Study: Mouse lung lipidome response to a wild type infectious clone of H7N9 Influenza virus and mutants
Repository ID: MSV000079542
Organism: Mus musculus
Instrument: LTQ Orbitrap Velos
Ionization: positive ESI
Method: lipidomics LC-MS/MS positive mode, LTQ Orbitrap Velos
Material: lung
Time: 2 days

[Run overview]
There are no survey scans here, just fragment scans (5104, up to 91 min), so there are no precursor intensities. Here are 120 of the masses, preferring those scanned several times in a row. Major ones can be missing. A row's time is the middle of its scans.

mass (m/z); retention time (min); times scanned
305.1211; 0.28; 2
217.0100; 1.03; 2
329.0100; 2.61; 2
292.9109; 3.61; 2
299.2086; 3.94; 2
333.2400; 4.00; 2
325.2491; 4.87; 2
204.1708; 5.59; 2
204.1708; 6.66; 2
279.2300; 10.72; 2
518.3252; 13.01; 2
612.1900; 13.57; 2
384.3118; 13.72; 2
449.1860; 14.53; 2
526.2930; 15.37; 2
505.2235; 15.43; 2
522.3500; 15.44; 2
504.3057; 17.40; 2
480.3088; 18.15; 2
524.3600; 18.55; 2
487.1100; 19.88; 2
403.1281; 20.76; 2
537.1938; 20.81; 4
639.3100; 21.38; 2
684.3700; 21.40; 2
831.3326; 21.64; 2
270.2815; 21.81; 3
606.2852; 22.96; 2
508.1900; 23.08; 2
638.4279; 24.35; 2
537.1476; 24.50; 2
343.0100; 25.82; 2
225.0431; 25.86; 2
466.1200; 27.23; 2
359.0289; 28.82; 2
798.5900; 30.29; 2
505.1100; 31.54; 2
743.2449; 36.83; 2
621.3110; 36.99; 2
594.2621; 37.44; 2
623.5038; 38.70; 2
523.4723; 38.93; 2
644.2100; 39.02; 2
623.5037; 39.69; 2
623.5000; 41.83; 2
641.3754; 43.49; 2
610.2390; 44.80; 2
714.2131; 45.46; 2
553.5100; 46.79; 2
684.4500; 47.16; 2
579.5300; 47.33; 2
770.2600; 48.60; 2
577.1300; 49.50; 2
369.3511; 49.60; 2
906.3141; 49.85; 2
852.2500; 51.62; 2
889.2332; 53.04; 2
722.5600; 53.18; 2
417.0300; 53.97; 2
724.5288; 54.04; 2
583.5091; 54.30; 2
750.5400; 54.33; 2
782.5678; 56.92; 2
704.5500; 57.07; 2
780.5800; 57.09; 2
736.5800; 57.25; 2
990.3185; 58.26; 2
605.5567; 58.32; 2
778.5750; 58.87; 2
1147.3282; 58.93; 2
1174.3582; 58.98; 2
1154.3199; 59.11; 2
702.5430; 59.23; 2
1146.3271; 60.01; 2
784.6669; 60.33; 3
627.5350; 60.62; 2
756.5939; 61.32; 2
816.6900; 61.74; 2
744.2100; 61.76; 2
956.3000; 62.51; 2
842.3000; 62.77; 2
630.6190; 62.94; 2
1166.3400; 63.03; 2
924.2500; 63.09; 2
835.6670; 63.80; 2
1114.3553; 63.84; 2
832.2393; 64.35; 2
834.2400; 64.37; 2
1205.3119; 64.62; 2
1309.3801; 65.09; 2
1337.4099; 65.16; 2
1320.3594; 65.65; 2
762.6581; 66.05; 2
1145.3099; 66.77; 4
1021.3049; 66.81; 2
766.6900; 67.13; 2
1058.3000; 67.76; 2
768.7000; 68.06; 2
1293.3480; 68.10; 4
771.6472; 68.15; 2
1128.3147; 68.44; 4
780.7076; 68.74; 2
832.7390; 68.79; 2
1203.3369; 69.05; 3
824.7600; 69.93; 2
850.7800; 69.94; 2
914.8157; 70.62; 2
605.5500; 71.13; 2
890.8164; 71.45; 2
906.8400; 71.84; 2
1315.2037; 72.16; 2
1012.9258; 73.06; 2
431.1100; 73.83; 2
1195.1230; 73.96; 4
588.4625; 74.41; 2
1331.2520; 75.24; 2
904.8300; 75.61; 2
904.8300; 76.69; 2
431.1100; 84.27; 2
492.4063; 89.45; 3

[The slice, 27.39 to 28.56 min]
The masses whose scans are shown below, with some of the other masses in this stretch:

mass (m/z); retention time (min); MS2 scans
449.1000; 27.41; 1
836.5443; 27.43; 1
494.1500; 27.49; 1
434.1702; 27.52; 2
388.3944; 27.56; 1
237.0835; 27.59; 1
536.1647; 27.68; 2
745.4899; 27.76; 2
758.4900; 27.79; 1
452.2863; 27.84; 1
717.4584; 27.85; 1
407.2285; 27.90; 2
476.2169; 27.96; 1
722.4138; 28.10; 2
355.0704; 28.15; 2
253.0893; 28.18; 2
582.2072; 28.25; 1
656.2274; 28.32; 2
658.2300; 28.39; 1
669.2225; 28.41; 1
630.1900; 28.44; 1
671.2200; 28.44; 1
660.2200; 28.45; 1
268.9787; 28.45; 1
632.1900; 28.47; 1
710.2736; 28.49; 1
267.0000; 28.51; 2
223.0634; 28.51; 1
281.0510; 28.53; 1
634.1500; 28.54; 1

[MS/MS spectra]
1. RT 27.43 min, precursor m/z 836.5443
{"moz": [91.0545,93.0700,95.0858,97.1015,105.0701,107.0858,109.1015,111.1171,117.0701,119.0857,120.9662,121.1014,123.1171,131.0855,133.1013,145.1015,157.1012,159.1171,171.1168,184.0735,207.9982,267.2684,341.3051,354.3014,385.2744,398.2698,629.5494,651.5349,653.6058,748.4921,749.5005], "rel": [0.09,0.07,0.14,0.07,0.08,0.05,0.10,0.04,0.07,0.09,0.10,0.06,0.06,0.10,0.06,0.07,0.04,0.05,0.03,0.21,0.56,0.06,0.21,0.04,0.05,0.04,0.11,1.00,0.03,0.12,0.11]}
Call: [M+H]+ of PS 40:6, C46H78NO10P (rule-based lipid annotation).
Peak formulas, by exact mass:
- 748.4921: C42H71NO8P+
- 629.5494: C41H73O4+
- 385.2744: C25H37O3+
- 354.3014: C21H40NO3+
- 341.3051: C21H41O3+
- 267.2684: C18H35O+
- 159.1171: C12H15+
- 145.1015: C11H13+
- 133.1013: C10H13+
- 131.0855: C10H11+
- 123.1171: C9H15+
- 121.1014: C9H13+
- 119.0857: C9H11+
- 117.0701: C9H9+
- 111.1171: C8H15+
- 109.1015: C8H13+
- 107.0858: C8H11+
- 105.0701: C8H9+
- 97.1015: C7H13+
- 95.0858: C7H11+
- 93.0700: C7H9+
- 91.0545: C7H7+

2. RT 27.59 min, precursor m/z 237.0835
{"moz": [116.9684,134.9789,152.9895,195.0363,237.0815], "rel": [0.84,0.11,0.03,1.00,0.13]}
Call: Likely inorganic or metal-containing ion.

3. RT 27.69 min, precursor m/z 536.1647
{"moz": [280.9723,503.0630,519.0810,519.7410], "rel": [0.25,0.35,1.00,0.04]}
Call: Likely siloxane background ion. A better scan would help confirm this.

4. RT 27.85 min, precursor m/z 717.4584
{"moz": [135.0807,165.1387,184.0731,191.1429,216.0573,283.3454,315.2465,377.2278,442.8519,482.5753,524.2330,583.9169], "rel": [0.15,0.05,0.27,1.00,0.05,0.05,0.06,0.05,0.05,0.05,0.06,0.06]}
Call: Likely Antioxidant TH-1790, Cc1cc(C(C)(C)C)c(O)c(C)c1Cn1c(=O)n(Cc2c(C)cc(C(C)(C)C)c(O)c2C)c(=O)n(Cc2c(C)cc(C(C)(C)C)c(O)c2C)c1=O (C42H57N3O6, [M+NH4]+). A better scan would help confirm this.
Peak formulas, by exact mass:
- 377.2278: C29H29+
- 191.1429: C13H19O+
- 165.1387: C10H17N2+
- 135.0807: C9H11O+
Ranked candidates for C42H57N3O6 [M+NH4]+:
- Antioxidant TH-1790, Cc1cc(C(C)(C)C)c(O)c(C)c1Cn1c(=O)n(Cc2c(C)cc(C(C)(C)C)c(O)c2C)c(=O)n(Cc2c(C)cc(C(C)(C)C)c(O)c2C)c1=O: 0.74
- none of these: 0.26

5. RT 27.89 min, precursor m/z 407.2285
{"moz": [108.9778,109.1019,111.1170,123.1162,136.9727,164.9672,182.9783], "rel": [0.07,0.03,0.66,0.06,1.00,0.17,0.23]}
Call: C20H39O4S2+; most likely C20H38O4S2 as [M+H]+. No structure assigned.
Peak formulas, by exact mass:
- 182.9783: C4H7O4S2+
- 164.9672: C4H5O3S2+
- 136.9727: C3H5O2S2+
- 123.1162: C9H15+
- 111.1170: C8H15+
- 108.9778: C2H5OS2+
Ranked candidates for C20H38O4S2 [M+H]+:
- CCCCC(CC)COC(=O)CSSCC(=O)OCC(CC)CCCC: 0.14
- CC(C)CCCCCOC(=O)CSSCC(=O)OCCCCCC(C)C: 0.12
- octyl 2-[(2-octoxy-2-oxoethyl)disulfanyl]acetate, CCCCCCCCOC(=O)CSSCC(=O)OCCCCCCCC: 0.06
- none of these: 0.68

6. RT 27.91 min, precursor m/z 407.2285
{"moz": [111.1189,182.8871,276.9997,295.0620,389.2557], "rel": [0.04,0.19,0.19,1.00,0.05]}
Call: The ion is C20H39O4S2+. A better scan would help confirm this. Much of the strong signal is not assigned to this ion.

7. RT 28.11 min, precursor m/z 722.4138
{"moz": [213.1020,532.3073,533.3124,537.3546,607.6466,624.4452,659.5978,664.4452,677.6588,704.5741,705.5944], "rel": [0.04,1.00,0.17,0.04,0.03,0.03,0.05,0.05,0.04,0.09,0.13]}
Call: [M+Na]+ of C42H57N3O6; best candidate, uncertain: Antioxidant TH-1790, Cc1cc(C(C)(C)C)c(O)c(C)c1Cn1c(=O)n(Cc2c(C)cc(C(C)(C)C)c(O)c2C)c(=O)n(Cc2c(C)cc(C(C)(C)C)c(O)c2C)c1=O. A better scan would help confirm this.
Peak formulas, by exact mass:
- 532.3073: C33H42NO5+
Ranked candidates for C42H57N3O6 [M+Na]+:
- Antioxidant TH-1790, Cc1cc(C(C)(C)C)c(O)c(C)c1Cn1c(=O)n(Cc2c(C)cc(C(C)(C)C)c(O)c2C)c(=O)n(Cc2c(C)cc(C(C)(C)C)c(O)c2C)c1=O: 0.53
- CCc1cc(Cn2c(=O)n(Cc3cc(CC)c(O)c(C(C)(C)C)c3)c(=O)n(Cc3cc(CC)c(O)c(C(C)(C)C)c3)c2=O)cc(C(C)(C)C)c1O: 0.03
- CC(C)c1cc(Cn2c(=O)n(Cc3cc(C(C)C)c(O)c(C(C)C)c3)c(=O)n(Cc3cc(C(C)C)c(O)c(C(C)C)c3)c2=O)cc(C(C)C)c1O: 0.03
- none of these: 0.41

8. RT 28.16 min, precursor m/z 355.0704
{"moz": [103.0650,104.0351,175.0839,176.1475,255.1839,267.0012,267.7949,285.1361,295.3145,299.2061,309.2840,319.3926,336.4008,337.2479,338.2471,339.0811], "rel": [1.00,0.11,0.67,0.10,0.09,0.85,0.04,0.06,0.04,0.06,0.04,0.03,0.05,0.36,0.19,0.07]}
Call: Likely siloxane background ion. A better scan would help confirm this.

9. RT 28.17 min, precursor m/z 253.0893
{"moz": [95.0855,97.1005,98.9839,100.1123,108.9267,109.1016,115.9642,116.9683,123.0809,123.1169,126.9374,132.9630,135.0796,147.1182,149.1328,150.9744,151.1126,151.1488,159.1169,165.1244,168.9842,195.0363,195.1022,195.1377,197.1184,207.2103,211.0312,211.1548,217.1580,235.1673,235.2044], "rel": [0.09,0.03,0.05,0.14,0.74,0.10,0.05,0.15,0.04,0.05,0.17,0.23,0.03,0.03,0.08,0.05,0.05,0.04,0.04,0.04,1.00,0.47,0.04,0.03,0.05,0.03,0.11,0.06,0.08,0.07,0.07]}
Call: By mass alone: 151.1126 C10H15O+, 149.1328 C11H17+, 109.1016 C8H13+, 95.0855 C7H11+. No confident formula. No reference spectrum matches.

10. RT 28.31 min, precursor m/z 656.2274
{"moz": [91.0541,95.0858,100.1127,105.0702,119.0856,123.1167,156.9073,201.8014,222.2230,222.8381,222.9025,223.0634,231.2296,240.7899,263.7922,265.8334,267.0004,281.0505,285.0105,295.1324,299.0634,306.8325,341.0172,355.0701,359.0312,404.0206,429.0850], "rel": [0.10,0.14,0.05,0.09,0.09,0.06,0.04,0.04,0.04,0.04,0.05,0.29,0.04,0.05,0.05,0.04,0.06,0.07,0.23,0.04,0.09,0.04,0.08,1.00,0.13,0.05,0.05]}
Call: Likely siloxane background ion.

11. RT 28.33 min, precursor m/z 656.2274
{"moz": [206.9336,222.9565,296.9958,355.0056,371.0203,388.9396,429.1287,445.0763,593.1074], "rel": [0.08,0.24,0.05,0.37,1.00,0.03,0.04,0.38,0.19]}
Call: Likely siloxane background ion. A better scan would help confirm this.

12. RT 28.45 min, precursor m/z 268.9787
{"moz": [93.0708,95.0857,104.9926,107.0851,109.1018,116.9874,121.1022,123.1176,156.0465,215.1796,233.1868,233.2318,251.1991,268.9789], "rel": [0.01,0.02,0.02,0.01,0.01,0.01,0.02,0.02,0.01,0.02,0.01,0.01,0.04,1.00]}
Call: No confident formula. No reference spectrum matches.

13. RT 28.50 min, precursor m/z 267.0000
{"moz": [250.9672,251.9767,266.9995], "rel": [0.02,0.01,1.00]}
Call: Likely inorganic or metal-containing ion. A better scan would help confirm this.

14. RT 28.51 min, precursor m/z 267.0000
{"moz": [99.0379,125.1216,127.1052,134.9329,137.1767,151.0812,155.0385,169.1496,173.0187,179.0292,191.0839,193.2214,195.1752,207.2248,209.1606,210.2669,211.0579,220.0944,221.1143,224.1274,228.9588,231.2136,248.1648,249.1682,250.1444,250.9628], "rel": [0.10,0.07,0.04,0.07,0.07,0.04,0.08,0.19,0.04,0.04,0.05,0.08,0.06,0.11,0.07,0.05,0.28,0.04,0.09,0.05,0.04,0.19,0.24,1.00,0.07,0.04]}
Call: Likely inorganic or metal-containing ion. A better scan would help confirm this.

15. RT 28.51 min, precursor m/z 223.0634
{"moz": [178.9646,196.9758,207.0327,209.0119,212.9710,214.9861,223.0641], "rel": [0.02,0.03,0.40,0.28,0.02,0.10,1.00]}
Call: Likely siloxane background ion.

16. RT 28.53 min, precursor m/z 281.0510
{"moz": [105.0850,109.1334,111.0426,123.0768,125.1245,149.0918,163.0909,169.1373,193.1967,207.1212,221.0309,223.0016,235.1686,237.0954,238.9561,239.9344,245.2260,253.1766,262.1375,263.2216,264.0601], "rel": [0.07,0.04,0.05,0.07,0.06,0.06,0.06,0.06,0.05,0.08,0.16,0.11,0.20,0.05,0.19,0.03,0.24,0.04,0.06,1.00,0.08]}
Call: Mass differences fit C2H4O2 to 221.0309. No confident formula. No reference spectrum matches.

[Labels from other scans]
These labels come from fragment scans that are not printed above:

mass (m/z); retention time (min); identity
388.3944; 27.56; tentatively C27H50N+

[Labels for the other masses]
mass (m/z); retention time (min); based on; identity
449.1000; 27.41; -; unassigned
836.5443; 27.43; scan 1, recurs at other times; PS 40:6, C46H78NO10P [M+H]+ (perhaps background, or a peak's tail)
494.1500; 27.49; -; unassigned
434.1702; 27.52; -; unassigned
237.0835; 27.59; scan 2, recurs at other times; probably an inorganic or metal-containing ion (perhaps background, or a peak's tail)
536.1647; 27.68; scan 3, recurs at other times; probably a siloxane background ion (perhaps background, or a peak's tail)
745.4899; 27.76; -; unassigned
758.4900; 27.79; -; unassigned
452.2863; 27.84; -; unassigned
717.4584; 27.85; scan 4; likely Antioxidant TH-1790, C42H57N3O6 [M+NH4]+, usually a lab contaminant
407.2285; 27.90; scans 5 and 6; probably C20H38O4S2 [M+H]+
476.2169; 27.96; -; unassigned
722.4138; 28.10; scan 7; tentatively Antioxidant TH-1790, C42H57N3O6 [M+Na]+, usually a lab contaminant
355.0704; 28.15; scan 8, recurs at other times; probably a siloxane background ion (perhaps background, or a peak's tail)
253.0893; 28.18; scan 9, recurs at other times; unassigned (perhaps background, or a peak's tail)
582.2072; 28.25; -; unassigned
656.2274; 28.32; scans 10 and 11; probably a siloxane background ion
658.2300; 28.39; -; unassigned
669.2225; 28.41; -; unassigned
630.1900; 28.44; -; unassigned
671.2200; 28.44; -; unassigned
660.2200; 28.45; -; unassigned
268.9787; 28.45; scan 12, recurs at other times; unassigned (perhaps background, or a peak's tail)
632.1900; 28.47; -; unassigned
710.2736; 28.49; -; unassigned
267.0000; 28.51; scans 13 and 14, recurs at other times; probably an inorganic or metal-containing ion (perhaps background, or a peak's tail)
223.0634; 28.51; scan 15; probably a siloxane background ion
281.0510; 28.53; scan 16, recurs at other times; unassigned (perhaps background, or a peak's tail)
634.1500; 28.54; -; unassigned